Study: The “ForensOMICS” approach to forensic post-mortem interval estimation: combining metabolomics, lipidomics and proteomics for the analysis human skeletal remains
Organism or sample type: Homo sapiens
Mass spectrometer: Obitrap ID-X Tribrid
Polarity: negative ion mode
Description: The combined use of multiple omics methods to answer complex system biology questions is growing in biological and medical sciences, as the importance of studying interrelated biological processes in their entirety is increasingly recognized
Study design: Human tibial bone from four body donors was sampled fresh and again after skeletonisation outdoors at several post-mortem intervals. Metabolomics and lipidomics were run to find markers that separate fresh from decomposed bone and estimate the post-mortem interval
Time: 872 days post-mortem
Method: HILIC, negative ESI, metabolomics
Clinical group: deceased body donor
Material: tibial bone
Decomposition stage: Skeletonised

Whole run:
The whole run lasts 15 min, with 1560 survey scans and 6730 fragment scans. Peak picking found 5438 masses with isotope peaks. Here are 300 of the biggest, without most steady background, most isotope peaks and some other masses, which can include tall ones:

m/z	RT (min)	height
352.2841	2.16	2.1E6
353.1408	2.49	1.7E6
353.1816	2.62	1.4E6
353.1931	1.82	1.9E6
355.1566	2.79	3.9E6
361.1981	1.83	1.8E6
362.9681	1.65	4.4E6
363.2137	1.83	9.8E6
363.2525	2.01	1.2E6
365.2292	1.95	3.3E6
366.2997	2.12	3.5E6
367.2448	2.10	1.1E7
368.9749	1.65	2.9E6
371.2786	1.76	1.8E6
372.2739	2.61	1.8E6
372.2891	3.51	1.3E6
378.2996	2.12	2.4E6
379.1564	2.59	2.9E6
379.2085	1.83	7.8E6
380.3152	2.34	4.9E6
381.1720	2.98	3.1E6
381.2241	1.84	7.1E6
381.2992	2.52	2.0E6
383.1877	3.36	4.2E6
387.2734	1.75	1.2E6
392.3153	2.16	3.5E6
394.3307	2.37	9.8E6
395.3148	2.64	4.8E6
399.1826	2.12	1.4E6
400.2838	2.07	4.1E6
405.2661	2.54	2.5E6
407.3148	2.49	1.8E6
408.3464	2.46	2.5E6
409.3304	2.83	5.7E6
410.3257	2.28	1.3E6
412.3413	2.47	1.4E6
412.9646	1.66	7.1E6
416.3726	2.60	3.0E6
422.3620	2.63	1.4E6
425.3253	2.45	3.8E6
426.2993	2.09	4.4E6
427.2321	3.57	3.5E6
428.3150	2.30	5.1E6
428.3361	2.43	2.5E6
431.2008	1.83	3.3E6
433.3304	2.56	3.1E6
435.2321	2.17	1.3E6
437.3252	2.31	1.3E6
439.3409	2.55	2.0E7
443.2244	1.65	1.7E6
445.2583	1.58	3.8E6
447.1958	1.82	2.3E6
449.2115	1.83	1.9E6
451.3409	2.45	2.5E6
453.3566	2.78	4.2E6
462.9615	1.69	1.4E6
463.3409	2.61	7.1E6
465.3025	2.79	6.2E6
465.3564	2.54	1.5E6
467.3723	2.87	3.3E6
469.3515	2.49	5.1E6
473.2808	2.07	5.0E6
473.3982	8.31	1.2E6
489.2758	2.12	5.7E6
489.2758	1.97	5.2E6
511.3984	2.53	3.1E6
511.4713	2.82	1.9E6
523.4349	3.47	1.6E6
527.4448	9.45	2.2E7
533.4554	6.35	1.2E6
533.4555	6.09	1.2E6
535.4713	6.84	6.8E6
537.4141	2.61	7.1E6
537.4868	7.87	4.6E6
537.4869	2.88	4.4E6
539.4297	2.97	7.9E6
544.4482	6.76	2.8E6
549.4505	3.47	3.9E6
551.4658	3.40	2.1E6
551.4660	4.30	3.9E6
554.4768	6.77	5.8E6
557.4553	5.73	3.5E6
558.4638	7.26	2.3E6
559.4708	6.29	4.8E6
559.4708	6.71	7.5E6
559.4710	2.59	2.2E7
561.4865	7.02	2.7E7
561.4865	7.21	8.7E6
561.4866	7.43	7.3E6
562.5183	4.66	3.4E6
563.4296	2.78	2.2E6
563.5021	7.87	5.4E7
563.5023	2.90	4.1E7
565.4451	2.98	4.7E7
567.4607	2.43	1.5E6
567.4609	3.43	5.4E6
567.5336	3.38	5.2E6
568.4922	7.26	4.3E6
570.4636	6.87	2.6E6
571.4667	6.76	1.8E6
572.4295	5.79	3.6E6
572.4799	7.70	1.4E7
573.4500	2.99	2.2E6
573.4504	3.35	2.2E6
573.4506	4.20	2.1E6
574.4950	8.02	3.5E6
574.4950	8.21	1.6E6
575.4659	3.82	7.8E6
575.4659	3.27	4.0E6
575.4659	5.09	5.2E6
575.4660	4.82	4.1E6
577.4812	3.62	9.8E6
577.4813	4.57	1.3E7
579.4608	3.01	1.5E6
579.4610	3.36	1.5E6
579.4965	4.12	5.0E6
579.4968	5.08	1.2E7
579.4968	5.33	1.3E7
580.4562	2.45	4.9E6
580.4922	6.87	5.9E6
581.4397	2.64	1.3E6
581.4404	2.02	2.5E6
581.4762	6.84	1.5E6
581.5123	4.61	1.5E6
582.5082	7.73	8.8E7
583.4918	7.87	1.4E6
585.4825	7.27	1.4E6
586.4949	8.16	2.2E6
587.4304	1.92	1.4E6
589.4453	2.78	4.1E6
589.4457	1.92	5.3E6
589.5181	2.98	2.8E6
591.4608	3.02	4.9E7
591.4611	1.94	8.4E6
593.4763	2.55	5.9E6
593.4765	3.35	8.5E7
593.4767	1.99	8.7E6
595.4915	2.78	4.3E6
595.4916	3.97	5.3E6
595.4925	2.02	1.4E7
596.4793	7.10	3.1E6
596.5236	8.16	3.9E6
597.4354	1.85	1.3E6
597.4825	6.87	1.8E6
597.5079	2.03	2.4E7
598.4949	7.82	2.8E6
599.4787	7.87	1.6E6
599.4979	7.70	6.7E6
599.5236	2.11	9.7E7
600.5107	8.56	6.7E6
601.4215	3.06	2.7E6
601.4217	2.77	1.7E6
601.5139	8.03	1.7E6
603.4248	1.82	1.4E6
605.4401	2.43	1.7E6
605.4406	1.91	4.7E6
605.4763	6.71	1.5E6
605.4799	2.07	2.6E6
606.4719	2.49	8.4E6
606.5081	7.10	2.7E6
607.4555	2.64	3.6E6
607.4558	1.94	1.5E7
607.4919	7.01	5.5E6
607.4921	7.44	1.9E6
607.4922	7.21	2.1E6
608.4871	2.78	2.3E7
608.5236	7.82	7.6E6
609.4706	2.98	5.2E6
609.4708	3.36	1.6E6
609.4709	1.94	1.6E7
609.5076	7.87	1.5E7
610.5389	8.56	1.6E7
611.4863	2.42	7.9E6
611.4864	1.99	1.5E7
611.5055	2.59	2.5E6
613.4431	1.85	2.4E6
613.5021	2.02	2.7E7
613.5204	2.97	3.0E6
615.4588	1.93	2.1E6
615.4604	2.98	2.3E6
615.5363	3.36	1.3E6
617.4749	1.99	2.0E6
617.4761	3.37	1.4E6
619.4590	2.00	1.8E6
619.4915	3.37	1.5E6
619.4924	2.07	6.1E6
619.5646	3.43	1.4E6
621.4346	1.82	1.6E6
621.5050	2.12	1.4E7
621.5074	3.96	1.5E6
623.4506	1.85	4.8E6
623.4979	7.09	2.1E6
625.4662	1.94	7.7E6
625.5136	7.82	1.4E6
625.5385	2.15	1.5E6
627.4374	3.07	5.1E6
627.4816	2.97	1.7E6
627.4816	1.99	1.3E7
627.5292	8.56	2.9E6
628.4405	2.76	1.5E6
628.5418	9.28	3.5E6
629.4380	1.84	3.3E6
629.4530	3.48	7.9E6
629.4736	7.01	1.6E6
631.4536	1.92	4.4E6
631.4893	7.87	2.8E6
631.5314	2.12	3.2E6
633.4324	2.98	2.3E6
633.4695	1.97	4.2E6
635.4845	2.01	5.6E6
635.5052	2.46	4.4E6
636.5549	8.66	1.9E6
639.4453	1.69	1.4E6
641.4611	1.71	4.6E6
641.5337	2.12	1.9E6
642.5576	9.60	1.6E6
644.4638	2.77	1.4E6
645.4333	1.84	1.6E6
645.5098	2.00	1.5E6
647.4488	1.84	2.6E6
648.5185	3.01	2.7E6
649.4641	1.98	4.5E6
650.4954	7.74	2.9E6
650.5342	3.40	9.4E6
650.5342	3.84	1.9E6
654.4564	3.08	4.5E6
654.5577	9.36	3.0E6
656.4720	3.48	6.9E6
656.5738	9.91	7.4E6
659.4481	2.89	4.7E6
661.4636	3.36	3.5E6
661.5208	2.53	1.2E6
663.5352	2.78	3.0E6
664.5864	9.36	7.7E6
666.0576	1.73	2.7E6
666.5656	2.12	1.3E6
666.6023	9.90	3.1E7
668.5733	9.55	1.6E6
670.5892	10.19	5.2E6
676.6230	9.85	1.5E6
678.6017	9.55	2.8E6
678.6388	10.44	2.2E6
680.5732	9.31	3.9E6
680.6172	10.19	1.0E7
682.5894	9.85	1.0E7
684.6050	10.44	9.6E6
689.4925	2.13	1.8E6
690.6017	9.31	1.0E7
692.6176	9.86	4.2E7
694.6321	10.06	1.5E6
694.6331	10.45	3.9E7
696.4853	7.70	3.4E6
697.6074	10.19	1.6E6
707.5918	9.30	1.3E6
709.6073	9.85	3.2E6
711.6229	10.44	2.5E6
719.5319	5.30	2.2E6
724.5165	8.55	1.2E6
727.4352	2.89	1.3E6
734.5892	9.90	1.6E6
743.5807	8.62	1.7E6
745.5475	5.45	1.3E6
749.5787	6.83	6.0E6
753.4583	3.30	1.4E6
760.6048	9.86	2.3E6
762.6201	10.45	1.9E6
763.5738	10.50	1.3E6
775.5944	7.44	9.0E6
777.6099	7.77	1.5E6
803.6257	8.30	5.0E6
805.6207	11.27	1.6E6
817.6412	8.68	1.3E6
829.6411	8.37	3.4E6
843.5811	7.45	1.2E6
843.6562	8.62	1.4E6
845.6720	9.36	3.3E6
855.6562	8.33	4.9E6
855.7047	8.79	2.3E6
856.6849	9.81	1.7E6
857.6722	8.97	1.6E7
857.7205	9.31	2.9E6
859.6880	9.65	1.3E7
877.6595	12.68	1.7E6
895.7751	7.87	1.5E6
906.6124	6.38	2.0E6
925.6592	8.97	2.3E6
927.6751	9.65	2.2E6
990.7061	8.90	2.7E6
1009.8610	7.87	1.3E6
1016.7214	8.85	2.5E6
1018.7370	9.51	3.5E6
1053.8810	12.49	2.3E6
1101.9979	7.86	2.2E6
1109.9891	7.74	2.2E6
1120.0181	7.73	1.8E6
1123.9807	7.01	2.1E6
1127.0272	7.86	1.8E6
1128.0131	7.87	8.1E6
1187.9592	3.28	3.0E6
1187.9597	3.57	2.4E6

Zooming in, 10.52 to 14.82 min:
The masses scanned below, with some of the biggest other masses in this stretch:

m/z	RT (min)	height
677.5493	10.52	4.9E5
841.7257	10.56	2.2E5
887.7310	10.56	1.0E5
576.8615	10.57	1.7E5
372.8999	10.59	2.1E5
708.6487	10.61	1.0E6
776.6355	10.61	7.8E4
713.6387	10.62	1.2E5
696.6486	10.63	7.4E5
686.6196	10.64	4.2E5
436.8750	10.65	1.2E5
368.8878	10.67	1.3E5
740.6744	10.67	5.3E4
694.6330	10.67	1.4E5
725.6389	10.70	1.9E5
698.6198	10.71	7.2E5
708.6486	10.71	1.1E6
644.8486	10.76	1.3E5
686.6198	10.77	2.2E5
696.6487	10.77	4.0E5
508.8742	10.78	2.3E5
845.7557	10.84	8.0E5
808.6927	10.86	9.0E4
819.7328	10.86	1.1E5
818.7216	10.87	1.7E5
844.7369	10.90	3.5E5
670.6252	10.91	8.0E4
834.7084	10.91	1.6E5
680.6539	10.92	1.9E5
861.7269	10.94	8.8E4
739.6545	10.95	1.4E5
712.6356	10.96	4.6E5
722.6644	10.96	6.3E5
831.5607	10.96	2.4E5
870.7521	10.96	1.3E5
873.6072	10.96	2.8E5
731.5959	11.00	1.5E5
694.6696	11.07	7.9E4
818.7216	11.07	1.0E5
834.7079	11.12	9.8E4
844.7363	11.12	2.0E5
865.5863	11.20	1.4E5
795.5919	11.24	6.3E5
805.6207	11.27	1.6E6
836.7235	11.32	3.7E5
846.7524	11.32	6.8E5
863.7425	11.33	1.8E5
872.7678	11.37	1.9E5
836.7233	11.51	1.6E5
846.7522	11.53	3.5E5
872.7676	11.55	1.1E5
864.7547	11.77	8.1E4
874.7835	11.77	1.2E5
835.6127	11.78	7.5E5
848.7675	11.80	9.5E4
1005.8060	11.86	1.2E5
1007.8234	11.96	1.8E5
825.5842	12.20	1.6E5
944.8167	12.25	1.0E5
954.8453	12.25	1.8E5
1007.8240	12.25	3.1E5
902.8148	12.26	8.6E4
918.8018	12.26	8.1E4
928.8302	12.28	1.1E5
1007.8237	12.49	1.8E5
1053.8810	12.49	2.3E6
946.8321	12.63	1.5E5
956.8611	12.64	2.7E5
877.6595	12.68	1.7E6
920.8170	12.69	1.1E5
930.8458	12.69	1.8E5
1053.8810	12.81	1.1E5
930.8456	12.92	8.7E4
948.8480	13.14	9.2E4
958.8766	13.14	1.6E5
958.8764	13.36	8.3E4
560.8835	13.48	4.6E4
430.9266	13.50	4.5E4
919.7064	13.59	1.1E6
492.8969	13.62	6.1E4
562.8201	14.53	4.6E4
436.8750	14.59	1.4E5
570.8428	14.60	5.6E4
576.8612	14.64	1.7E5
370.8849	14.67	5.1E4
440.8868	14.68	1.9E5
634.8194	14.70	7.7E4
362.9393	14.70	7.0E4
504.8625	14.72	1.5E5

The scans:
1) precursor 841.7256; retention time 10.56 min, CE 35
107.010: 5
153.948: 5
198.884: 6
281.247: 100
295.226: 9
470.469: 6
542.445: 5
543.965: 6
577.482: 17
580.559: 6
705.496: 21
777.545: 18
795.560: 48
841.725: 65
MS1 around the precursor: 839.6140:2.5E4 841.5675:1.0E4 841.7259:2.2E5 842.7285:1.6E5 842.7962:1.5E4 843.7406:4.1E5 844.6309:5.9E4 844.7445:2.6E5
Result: Ion formula probably C50H98NO8-. What was isolated is the M+1 isotope of that ion.

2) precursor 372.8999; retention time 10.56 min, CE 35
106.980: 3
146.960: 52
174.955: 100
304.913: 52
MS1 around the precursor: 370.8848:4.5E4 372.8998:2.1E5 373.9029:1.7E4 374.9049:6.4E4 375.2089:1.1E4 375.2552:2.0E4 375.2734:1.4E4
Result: Likely inorganic or metal-containing ion. (p = 0.80)

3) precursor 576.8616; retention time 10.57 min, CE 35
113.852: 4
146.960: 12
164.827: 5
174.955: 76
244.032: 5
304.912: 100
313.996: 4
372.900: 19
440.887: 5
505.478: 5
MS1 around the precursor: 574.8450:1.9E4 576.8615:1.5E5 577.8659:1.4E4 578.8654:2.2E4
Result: Likely inorganic or metal-containing ion. (p = 0.80)

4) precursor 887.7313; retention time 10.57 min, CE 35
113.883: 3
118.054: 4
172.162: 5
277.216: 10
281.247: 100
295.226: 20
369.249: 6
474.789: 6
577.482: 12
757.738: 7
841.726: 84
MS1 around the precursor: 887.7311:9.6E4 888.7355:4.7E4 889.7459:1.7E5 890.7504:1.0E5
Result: Ion formula probably C55H99O8-. (p = 0.69).
Annotated peaks: 841.726 = C54H97O6-; 757.738 = C51H97O3-; 577.482 = C36H65O5-; 369.249 = C17H37O8-; 295.226 = C18H31O3-; 281.247 = C18H33O2-; 277.216 = C18H29O2-

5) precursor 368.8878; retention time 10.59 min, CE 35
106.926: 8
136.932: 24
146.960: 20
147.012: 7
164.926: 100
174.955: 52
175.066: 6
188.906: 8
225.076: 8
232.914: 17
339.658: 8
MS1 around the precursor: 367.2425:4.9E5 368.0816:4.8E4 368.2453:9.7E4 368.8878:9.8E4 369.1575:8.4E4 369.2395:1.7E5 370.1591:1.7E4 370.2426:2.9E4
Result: Likely inorganic or metal-containing ion. (p = 0.80) The spectrum may be mixed.

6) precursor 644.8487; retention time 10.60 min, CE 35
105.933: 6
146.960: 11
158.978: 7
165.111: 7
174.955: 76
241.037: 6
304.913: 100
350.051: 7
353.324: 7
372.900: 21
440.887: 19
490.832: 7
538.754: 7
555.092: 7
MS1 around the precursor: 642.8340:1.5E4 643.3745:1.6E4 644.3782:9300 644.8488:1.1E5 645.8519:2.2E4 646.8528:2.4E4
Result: Likely inorganic or metal-containing ion. (p = 0.80)

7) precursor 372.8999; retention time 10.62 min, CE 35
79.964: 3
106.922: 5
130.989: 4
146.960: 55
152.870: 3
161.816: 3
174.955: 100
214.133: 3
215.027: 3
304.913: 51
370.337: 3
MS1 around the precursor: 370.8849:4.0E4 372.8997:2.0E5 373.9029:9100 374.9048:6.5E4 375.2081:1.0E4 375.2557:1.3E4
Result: Likely inorganic or metal-containing ion. (p = 0.80)

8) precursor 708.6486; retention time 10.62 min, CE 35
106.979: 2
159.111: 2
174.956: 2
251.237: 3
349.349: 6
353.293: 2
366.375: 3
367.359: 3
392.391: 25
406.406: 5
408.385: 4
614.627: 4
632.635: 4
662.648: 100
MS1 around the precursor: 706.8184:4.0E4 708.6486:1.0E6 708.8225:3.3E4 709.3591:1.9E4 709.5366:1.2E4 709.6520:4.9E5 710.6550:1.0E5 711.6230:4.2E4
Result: Likely formula C43H85NO3 ([M+HCOO]-, ion C44H86NO5-). (p = 0.98).
Annotated peaks: 662.648 = C43H84NO3-; 632.635 = C42H82NO2-; 614.627 = C42H80NO-; 406.406 = C27H52NO-; 392.391 = C26H50NO-; 349.349 = C24H45O-

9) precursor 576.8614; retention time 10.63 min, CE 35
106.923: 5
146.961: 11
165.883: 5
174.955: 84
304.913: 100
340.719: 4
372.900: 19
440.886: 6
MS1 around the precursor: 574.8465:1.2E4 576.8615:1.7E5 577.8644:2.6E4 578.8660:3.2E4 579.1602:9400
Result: Likely inorganic or metal-containing ion. (p = 0.80)

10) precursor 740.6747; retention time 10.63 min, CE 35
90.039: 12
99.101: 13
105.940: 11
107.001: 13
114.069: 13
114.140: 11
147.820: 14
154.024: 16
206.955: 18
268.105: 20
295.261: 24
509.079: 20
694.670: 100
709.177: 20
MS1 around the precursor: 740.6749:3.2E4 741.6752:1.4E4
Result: Ion formula probably C45H90NO6-. (p = 0.74).
Annotated peaks: 694.670 = C44H88NO4-; 295.261 = C19H35O2-

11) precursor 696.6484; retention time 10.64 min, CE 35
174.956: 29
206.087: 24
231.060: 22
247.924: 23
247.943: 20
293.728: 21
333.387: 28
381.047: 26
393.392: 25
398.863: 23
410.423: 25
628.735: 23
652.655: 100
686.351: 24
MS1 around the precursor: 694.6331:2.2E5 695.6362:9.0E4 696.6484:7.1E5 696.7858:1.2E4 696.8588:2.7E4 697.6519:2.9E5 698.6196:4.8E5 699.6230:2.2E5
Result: Composition C43H86NO5-; not identified further. A better scan would help confirm this. Some main peaks are unassigned, so the spectrum may be mixed.

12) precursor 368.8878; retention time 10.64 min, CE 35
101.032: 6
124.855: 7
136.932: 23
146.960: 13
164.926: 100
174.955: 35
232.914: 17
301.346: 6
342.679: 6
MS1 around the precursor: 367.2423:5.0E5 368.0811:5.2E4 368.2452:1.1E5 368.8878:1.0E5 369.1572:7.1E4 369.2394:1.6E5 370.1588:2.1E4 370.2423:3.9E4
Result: Likely inorganic or metal-containing ion. (p = 0.80) The spectrum may be mixed.

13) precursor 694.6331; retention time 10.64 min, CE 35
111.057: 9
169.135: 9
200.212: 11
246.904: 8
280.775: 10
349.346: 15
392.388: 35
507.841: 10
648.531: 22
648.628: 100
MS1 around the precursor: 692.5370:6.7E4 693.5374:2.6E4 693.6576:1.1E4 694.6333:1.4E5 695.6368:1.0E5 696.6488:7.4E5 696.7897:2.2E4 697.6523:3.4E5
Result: Composition C43H84NO5-; not identified further. A better scan would help confirm this. (p = 0.92).
Annotated peaks: 648.628 = C42H82NO3-; 392.388 = C26H50NO-; 349.346 = C24H45O-

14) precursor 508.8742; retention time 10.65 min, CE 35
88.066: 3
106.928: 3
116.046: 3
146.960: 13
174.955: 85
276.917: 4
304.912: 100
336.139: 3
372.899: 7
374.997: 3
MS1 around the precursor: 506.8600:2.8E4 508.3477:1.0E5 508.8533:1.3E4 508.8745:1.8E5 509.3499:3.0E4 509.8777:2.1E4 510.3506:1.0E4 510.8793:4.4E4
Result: Likely inorganic or metal-containing ion. (p = 0.80)

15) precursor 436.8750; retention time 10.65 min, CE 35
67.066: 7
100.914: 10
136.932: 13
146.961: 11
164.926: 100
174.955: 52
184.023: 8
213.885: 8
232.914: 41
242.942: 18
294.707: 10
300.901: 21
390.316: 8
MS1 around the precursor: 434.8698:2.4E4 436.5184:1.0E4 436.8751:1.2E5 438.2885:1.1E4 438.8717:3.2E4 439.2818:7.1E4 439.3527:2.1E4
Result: Likely inorganic or metal-containing ion. (p = 0.80)

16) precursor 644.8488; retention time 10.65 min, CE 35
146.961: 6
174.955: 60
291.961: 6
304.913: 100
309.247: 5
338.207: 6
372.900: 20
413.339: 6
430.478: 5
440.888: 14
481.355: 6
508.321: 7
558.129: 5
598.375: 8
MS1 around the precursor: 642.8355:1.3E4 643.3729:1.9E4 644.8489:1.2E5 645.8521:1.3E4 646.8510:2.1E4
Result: Likely inorganic or metal-containing ion. (p = 0.80)

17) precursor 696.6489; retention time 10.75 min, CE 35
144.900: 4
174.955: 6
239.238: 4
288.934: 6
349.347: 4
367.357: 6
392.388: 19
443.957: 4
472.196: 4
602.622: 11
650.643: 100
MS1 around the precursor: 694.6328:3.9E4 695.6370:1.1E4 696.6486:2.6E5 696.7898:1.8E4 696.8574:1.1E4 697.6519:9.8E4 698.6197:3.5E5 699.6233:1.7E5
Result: [M+HCOO]- of C42H85NO3. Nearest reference: Cer 42:0;O2; the fit is partial. Sum composition; the individual chains are not resolved.
Annotated peaks: 650.643 = C42H84NO3-; 392.388 = C26H50NO-; 367.357 = C24H47O2-; 349.347 = C24H45O-; 239.238 = C16H31O-

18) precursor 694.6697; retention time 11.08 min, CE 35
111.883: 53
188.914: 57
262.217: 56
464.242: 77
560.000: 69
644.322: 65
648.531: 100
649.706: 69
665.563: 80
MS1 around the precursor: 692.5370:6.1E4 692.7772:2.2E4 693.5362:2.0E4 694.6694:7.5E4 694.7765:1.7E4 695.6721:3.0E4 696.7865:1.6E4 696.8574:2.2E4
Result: Ion formula probably C44H88NO4-. Another ion of the same compound would help confirm this. Some main peaks are unassigned, so the spectrum may be mixed.

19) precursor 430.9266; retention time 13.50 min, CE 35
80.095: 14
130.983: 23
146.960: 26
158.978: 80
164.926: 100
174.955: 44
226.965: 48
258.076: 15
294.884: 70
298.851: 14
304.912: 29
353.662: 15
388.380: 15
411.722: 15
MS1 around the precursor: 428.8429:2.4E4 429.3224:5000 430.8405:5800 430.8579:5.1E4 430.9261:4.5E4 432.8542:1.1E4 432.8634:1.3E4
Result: Likely inorganic or metal-containing ion. (p = 0.80) The spectrum may be mixed.

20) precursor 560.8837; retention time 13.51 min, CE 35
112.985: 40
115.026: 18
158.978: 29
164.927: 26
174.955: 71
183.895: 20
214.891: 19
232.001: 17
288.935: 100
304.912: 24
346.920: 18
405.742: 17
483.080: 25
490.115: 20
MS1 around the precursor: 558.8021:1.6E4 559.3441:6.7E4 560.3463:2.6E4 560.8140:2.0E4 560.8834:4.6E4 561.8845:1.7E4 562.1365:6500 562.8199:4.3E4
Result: Likely inorganic or metal-containing ion. (p = 0.80)

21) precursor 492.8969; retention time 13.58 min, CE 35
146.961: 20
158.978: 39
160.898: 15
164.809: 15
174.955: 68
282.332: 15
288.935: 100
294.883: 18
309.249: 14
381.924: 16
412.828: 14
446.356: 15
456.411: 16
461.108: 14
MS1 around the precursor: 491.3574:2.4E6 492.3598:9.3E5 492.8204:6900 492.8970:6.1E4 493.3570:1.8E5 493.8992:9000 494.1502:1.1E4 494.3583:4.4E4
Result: Likely inorganic or metal-containing ion. (p = 0.80) The spectrum may be mixed.

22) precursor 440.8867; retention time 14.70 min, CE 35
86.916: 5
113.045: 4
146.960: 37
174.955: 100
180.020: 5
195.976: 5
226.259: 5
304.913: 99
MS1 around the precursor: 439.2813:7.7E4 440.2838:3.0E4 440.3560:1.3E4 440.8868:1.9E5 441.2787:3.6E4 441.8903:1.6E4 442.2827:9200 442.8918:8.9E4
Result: Likely inorganic or metal-containing ion. A better scan would help confirm this. (p = 0.78)

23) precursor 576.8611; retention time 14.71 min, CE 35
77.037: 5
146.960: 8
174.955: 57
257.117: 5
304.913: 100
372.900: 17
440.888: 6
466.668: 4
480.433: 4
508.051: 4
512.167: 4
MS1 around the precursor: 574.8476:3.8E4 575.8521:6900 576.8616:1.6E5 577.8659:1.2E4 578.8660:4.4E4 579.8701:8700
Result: Likely inorganic or metal-containing ion. (p = 0.80)

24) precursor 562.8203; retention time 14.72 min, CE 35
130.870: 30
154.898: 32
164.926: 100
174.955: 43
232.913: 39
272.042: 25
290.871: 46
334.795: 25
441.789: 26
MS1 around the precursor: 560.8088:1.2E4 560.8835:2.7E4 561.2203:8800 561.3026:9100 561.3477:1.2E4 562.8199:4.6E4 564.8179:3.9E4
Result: Likely inorganic or metal-containing ion. (p = 0.80)

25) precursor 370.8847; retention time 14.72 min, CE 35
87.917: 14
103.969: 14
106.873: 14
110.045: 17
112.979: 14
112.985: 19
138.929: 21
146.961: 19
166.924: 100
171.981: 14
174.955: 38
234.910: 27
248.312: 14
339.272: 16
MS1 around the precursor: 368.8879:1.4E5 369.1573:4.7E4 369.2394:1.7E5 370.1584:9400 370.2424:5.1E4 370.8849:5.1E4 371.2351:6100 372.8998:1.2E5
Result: Likely inorganic or metal-containing ion. (p = 0.65) The spectrum may be mixed.

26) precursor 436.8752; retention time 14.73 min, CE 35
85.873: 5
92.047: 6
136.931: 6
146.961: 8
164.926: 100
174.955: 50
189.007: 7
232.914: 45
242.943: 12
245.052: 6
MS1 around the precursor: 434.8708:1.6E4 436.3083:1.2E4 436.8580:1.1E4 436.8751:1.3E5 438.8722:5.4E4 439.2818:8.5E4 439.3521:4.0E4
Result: Likely inorganic or metal-containing ion. (p = 0.80)

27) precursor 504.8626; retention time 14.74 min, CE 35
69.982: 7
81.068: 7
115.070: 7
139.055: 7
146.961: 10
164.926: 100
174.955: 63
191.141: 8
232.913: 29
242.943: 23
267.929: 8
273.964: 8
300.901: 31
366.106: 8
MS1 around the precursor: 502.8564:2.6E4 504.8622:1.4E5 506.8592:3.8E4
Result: Likely inorganic or metal-containing ion. (p = 0.80)

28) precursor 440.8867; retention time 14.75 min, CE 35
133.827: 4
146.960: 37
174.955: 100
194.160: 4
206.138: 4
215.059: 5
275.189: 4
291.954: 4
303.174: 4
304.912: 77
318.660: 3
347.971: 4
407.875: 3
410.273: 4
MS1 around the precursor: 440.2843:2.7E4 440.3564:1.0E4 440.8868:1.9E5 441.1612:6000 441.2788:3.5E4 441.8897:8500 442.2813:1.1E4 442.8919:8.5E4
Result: Likely inorganic or metal-containing ion. A better scan would help confirm this. (p = 0.78)

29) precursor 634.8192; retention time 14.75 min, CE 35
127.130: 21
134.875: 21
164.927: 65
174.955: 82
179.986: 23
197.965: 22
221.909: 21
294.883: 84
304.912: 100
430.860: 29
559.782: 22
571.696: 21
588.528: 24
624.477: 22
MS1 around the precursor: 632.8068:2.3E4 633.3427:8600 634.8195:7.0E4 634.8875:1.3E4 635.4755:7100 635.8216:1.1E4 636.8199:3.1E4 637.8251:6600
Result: Likely inorganic or metal-containing ion. (p = 0.80)

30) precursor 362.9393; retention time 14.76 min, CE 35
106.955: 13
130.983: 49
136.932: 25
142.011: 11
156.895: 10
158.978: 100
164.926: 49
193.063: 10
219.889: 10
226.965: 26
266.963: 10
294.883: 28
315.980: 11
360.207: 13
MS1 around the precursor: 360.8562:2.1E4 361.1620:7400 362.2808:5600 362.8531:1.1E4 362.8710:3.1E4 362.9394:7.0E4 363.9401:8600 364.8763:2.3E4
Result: Likely inorganic or metal-containing ion. (p = 0.80)

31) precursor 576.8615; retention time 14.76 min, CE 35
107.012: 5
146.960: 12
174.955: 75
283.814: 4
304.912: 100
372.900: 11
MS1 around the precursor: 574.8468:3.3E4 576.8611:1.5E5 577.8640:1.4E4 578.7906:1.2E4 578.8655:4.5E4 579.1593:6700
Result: Likely inorganic or metal-containing ion. (p = 0.80)

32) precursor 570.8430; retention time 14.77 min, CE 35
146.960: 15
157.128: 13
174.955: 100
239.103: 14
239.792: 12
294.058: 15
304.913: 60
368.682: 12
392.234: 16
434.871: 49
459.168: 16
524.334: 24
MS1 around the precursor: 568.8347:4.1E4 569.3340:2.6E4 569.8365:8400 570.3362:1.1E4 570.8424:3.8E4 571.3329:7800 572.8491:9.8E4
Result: Likely inorganic or metal-containing ion. (p = 0.80)

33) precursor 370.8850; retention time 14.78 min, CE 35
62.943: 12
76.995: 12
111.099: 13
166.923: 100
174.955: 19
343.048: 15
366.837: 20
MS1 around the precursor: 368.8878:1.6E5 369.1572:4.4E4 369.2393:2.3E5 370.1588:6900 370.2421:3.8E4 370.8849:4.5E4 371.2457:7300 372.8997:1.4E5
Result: Likely inorganic or metal-containing ion. (p = 0.65) The spectrum may be mixed.

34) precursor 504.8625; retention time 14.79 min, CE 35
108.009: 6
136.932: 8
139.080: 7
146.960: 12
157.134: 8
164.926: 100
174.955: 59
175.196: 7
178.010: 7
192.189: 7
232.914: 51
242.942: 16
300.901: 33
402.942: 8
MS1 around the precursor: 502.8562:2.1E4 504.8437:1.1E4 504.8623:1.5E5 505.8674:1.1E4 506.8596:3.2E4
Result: Likely inorganic or metal-containing ion. (p = 0.80)

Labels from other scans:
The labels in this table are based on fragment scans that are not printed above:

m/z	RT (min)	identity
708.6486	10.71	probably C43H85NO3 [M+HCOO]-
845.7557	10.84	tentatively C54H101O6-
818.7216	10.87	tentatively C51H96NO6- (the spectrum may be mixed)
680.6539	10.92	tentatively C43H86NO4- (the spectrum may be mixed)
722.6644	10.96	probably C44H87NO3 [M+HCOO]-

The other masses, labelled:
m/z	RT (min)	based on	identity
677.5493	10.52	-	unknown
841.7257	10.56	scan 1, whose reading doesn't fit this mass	unknown
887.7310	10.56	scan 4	tentatively C55H99O8-
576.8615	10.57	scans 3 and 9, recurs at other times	probably an inorganic or metal-containing ion (perhaps background, or a peak's tail)
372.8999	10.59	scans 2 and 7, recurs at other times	probably an inorganic or metal-containing ion (perhaps background, or a peak's tail)
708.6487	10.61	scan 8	probably C43H85NO3 [M+HCOO]-
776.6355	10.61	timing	probably [M+HCOO+HCOONa]- of the molecule that gives 708.6487 (C43H85NO3)
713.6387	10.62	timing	probably [M+NO3]- of the molecule that gives 696.6486 (C42H85NO3)
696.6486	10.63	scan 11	probably C43H86NO5- (the spectrum may be mixed), which with 686.6196 and 713.6387 fits [M+HCOO]- of C42H85NO3
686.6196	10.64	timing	probably [M+Cl]- of the molecule that gives 696.6486 (C42H85NO3)
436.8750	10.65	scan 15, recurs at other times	probably an inorganic or metal-containing ion (perhaps background, or a peak's tail)
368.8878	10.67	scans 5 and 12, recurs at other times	probably an inorganic or metal-containing ion (perhaps background, or a peak's tail)
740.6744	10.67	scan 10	tentatively C45H90NO6-
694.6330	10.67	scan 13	probably C43H84NO5-
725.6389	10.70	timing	probably [M+NO3]- of the molecule that gives 708.6486 (C43H85NO3)
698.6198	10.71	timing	probably [M+Cl]- of the molecule that gives 708.6486 (C43H85NO3)
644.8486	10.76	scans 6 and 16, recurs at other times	probably an inorganic or metal-containing ion (perhaps background, or a peak's tail)
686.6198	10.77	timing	probably [M+Cl]- of the molecule that gives 696.6487 (tentatively Cer 42:0;O2 or an isomer)
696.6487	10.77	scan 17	tentatively Cer 42:0;O2 or an isomer, C42H85NO3 [M+HCOO]-
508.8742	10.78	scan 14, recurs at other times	probably an inorganic or metal-containing ion (perhaps background, or a peak's tail)
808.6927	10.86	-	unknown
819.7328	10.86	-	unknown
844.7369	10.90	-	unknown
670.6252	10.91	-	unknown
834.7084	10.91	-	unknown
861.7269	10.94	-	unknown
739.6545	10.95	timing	probably [M+NO3]- of the molecule that gives 722.6644 (C44H87NO3)
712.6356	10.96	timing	probably [M+Cl]- of the molecule that gives 722.6644 (C44H87NO3)
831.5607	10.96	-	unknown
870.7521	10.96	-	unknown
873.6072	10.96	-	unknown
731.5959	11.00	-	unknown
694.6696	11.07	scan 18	tentatively C44H88NO4- (the spectrum may be mixed)
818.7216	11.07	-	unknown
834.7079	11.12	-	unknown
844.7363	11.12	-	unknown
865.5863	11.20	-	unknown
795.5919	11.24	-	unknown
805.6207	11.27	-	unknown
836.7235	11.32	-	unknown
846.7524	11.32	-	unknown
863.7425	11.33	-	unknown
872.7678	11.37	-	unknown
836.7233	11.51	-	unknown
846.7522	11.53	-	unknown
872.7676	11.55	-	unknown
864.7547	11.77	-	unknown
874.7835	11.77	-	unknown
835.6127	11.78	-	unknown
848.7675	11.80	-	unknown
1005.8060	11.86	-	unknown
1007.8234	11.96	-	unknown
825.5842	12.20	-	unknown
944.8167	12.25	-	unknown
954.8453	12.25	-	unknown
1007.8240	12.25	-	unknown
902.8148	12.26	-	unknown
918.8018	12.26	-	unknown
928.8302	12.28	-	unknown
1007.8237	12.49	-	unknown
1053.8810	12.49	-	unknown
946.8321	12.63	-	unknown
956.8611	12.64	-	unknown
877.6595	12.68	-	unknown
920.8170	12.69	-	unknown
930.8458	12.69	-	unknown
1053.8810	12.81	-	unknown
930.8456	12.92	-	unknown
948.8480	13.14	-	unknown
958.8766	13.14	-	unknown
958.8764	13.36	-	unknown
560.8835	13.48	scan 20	probably an inorganic or metal-containing ion
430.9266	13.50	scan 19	probably an inorganic or metal-containing ion
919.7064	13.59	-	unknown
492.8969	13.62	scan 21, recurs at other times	probably an inorganic or metal-containing ion (perhaps background, or a peak's tail)
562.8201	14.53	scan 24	probably an inorganic or metal-containing ion
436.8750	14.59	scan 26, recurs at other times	probably an inorganic or metal-containing ion (perhaps background, or a peak's tail)
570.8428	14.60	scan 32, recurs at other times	probably an inorganic or metal-containing ion (perhaps background, or a peak's tail)
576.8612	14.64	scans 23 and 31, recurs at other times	probably an inorganic or metal-containing ion (perhaps background, or a peak's tail)
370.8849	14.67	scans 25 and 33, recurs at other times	probably an inorganic or metal-containing ion (perhaps background, or a peak's tail)
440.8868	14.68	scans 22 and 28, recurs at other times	probably an inorganic or metal-containing ion (perhaps background, or a peak's tail)
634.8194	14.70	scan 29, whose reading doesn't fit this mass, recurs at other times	unknown (perhaps background, or a peak's tail)
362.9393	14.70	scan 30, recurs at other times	probably an inorganic or metal-containing ion (perhaps background, or a peak's tail)
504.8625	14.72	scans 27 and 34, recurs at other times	probably an inorganic or metal-containing ion (perhaps background, or a peak's tail)

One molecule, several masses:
- At 10.61 min, 2 masses probably come from one molecule, C43H85NO3: 708.6487 [M+HCOO]- and 776.6355 [M+HCOO+HCOONa]-.
- At 10.63 min, 3 masses probably come from one molecule, C42H85NO3: 696.6486 [M+HCOO]-, 686.6196 [M+Cl]- and 713.6387 [M+NO3]-.
- At 10.71 min, 3 masses probably come from one molecule, C43H85NO3: 708.6486 [M+HCOO]-, 698.6198 [M+Cl]- and 725.6389 [M+NO3]-.
- At 10.77 min, 2 masses probably come from one molecule, tentatively Cer 42:0;O2 or an isomer (C42H85NO3): 696.6487 [M+HCOO]- and 686.6198 [M+Cl]-.
- At 10.96 min, 3 masses probably come from one molecule, C44H87NO3: 722.6644 [M+HCOO]-, 712.6356 [M+Cl]- and 739.6545 [M+NO3]-.